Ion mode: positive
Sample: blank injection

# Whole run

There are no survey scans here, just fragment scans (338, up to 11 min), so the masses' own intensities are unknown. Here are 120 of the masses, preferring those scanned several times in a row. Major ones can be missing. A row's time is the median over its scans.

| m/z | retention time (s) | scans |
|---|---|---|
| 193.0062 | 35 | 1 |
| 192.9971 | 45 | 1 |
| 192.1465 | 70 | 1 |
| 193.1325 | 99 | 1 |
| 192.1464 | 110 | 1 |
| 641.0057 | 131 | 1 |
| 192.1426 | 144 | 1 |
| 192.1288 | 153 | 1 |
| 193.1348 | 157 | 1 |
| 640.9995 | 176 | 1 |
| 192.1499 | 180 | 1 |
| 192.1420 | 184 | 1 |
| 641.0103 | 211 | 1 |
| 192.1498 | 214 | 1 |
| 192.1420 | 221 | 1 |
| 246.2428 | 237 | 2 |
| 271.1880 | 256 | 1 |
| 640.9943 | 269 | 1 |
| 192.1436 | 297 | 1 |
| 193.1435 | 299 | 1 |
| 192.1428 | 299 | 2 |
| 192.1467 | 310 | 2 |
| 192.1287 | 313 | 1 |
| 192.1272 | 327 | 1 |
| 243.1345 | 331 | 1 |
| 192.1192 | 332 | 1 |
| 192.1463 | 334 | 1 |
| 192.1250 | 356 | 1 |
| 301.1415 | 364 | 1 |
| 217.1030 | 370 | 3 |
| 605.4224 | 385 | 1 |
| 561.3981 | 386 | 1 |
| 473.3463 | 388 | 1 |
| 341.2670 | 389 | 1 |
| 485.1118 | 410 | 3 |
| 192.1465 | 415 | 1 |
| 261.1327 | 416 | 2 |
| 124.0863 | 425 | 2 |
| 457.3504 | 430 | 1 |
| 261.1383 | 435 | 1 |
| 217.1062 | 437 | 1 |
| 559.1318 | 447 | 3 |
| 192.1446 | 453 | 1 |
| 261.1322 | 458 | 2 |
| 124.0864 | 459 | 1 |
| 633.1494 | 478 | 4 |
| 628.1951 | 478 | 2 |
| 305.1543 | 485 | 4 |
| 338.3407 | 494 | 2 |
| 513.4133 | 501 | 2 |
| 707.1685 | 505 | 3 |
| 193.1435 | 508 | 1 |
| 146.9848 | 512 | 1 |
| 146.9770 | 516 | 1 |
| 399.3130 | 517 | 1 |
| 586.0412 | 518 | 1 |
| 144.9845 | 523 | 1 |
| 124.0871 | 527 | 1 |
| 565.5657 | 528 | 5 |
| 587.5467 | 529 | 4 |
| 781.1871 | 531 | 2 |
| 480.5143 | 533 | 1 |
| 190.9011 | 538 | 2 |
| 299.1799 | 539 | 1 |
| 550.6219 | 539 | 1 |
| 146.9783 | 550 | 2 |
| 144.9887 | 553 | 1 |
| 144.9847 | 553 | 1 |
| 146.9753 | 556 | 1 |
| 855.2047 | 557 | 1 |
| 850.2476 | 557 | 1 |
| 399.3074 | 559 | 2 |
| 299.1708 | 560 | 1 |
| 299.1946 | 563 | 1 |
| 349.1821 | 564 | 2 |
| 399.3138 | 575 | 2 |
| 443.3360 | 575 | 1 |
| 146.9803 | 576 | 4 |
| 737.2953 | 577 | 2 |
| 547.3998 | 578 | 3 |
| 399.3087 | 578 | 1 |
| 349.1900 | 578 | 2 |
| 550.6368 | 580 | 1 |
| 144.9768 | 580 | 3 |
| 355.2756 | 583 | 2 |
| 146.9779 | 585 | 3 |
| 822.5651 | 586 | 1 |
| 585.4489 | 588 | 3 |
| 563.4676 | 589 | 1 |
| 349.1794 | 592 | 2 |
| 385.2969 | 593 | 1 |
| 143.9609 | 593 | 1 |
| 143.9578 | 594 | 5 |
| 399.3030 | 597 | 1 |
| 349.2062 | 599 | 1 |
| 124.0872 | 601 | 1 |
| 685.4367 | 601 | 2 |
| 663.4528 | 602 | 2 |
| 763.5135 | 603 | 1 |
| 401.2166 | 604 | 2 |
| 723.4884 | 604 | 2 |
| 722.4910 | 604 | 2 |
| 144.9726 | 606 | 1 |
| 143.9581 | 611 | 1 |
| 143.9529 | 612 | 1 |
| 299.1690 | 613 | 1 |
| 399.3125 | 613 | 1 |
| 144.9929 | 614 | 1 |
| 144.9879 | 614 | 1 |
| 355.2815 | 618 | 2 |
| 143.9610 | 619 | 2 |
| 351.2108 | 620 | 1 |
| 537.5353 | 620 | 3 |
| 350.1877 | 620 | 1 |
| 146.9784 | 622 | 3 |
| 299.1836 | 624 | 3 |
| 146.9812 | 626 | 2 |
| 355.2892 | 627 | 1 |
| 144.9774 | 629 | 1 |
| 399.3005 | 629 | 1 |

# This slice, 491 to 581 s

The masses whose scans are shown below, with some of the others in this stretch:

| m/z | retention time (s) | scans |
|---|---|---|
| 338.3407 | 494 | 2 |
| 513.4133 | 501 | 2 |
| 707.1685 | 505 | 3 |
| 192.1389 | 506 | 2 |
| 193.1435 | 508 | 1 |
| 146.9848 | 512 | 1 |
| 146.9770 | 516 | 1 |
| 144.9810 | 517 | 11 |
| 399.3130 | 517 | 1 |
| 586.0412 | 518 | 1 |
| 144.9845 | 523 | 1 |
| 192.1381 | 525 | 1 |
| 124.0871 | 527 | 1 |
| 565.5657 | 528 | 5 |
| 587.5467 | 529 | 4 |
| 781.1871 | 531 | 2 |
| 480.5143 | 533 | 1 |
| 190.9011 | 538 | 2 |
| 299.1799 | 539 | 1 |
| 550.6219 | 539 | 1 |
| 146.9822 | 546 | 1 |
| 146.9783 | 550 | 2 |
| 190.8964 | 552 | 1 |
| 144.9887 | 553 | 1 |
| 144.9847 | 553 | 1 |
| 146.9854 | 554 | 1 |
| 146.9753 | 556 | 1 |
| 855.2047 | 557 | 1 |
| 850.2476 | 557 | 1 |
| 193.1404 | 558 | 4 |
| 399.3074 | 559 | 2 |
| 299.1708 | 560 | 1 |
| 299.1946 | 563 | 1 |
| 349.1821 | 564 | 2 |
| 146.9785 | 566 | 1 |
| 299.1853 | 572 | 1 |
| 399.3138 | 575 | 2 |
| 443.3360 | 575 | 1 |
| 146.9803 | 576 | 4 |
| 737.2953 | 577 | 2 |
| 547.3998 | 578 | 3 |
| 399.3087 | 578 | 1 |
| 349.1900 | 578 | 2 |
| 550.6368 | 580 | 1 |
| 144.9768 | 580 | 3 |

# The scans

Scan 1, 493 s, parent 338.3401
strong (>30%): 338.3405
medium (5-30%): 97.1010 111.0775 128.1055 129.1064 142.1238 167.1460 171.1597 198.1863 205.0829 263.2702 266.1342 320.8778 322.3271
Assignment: The ion is C22H44NO+. This scan alone may not settle the call.

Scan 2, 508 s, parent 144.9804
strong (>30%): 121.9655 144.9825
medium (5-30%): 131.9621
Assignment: Reads as inorganic or metal-containing ion.

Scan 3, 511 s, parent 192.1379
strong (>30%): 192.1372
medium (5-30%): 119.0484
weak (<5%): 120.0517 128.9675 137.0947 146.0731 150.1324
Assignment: The ion is C12H18NO+.
Peak assignments:
m/z 119.0484 C8H7O+
m/z 192.1372 precursor

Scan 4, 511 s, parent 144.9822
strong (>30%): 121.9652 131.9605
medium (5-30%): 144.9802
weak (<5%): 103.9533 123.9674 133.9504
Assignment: Reads as inorganic or metal-containing ion.

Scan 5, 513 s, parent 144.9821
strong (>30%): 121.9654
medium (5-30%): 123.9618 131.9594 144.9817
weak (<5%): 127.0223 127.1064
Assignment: Reads as inorganic or metal-containing ion.

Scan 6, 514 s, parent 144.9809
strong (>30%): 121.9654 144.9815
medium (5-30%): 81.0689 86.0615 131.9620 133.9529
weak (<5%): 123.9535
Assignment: Reads as inorganic or metal-containing ion.

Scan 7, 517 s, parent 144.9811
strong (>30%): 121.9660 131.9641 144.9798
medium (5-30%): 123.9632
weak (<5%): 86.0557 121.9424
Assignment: Reads as inorganic or metal-containing ion.

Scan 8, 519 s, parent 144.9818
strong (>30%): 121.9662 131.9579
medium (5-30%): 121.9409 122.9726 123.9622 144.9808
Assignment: Reads as inorganic or metal-containing ion.

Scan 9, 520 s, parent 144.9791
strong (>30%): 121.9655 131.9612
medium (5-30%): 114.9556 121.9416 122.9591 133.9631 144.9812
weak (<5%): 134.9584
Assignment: Reads as inorganic or metal-containing ion. This scan alone may not settle the call.

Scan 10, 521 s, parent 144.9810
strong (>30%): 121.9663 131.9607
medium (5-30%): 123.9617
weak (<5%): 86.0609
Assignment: Reads as inorganic or metal-containing ion.

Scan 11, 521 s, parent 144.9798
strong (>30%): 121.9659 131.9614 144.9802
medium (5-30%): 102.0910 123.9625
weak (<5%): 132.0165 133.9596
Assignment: Reads as inorganic or metal-containing ion.

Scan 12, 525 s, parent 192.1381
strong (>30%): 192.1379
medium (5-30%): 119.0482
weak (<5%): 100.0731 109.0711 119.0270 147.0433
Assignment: The ion is C12H18NO+. Likely class: Benzene and substituted derivatives.
Peak assignments:
m/z 119.0482 C8H7O+
m/z 192.1379 precursor

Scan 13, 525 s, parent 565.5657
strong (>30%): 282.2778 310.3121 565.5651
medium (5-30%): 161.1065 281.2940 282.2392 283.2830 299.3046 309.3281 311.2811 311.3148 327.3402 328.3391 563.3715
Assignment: Tentative composition C36H73N2O2+.

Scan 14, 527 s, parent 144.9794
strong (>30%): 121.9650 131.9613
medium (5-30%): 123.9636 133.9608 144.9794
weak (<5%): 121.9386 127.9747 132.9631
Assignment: Reads as inorganic or metal-containing ion.

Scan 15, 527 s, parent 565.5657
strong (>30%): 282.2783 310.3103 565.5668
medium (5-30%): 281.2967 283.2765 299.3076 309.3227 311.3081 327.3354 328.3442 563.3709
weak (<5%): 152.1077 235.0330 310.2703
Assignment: Tentatively N-[2-(hexadecanoylamino)ethyl]octadecanamide, CCCCCCCCCCCCCCCCCC(=O)NCCNC(=O)CCCCCCCCCCCCCCC or a related isomer (C36H72N2O2, [M+H]+). This scan alone may not settle the call.
Peak assignments:
m/z 152.1077 C9H14NO+
m/z 282.2783 C18H36NO+
m/z 310.3103 C20H40NO+
m/z 327.3354 C20H43N2O+
m/z 565.5668 precursor

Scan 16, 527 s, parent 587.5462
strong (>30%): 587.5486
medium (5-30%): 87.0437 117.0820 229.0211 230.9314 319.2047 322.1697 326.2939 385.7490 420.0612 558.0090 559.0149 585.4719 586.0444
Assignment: Comes out with scan 15, and together they fit one molecule, C36H72N2O2, as [M+H]+ there and [M+Na]+ here. So this ion is probably C36H72N2NaO2+.

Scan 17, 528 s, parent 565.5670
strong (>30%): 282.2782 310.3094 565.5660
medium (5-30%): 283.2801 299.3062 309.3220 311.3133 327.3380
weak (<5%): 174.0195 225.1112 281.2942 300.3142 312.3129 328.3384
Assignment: Likely N-[2-(hexadecanoylamino)ethyl]octadecanamide, CCCCCCCCCCCCCCCCCC(=O)NCCNC(=O)CCCCCCCCCCCCCCC or a close isomer (C36H72N2O2, [M+H]+).
Peak assignments:
m/z 281.2942 C18H37N2+
m/z 282.2782 C18H36NO+
m/z 299.3062 C18H39N2O+
m/z 310.3094 C20H40NO+
m/z 327.3380 C20H43N2O+
m/z 565.5660 precursor

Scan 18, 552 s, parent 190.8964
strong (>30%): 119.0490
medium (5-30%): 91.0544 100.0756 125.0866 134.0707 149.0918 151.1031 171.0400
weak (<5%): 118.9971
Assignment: No formula scored well. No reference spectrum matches.

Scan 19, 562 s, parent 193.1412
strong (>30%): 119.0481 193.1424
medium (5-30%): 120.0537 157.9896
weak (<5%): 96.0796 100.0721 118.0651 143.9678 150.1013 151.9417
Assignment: The ion is C12H18NO+. The selected precursor is its M+1 isotope peak.

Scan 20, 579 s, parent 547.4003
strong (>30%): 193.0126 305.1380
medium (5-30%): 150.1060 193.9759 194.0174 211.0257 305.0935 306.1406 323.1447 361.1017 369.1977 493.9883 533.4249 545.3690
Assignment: C33H55O6+; most likely C33H54O6 as [M+H]+. No structure assigned. Likely class: Benzene and substituted derivatives.
Structure candidates for C33H54O6 [M+H]+, most likely first:
Tris(2-ethylhexyl)trimellitate, CCCCC(CC)COC(=O)c1ccc(C(=O)OCC(CC)CCCC)c(C(=O)OCC(CC)CCCC)c1: 0.21
trioctyl benzene-1,2,4-tricarboxylate, CCCCCCCCOC(=O)c1ccc(C(=O)OCCCCCCCC)c(C(=O)OCCCCCCCC)c1: 0.20
not listed: 0.59
Peak assignments:
m/z 193.0126 C9H5O5+
m/z 305.1380 C17H21O5+

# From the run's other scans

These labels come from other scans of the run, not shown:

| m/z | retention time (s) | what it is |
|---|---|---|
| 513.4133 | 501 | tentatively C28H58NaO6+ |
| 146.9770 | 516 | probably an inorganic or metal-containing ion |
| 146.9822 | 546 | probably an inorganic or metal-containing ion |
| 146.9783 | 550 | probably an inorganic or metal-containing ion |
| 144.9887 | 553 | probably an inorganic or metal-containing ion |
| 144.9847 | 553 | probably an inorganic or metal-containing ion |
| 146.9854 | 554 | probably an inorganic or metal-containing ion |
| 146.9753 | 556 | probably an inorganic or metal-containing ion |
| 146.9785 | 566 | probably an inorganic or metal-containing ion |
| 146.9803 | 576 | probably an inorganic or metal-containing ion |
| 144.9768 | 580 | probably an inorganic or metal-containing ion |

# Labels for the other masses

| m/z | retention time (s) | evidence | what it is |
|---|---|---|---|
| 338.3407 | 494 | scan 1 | probably C22H44NO+ |
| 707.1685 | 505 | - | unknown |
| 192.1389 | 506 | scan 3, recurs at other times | C12H18NO+ (perhaps background, or a peak's tail) |
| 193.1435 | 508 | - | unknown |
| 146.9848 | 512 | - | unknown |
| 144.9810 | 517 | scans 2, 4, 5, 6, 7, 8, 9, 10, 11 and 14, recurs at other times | probably an inorganic or metal-containing ion (perhaps background, or a peak's tail) |
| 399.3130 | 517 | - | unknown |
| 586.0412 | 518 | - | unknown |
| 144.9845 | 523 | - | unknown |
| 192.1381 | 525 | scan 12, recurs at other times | C12H18NO+ (perhaps background, or a peak's tail) |
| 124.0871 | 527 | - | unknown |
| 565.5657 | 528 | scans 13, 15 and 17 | likely N-[2-(hexadecanoylamino)ethyl]octadecanamide or an isomer, C36H72N2O2 [M+H]+, usually a lab contaminant |
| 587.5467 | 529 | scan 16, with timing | probably [M+Na]+ of the molecule that gives 565.5657 (likely N-[2-(hexadecanoylamino)ethyl]octadecanamide or an isomer), usually a lab contaminant |
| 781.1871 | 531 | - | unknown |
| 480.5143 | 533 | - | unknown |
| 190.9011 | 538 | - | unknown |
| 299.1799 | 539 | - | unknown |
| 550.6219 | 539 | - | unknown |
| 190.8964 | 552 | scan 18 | unknown |
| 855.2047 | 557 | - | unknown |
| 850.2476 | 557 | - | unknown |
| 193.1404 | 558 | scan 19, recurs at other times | perhaps an isotope peak of C12H18NO+ (perhaps background, or a peak's tail) |
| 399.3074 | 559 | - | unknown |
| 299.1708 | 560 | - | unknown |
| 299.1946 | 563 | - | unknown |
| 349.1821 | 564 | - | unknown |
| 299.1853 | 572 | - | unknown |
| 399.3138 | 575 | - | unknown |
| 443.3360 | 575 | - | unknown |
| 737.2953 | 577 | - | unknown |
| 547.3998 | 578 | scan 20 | probably C33H54O6 [M+H]+ |
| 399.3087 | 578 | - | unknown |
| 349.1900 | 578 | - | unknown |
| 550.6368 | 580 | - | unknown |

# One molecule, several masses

- At 528 s, 2 masses probably come from one molecule, likely N-[2-(hexadecanoylamino)ethyl]octadecanamide or an isomer (C36H72N2O2), usually a lab contaminant: 565.5657 [M+H]+ and 587.5467 [M+Na]+.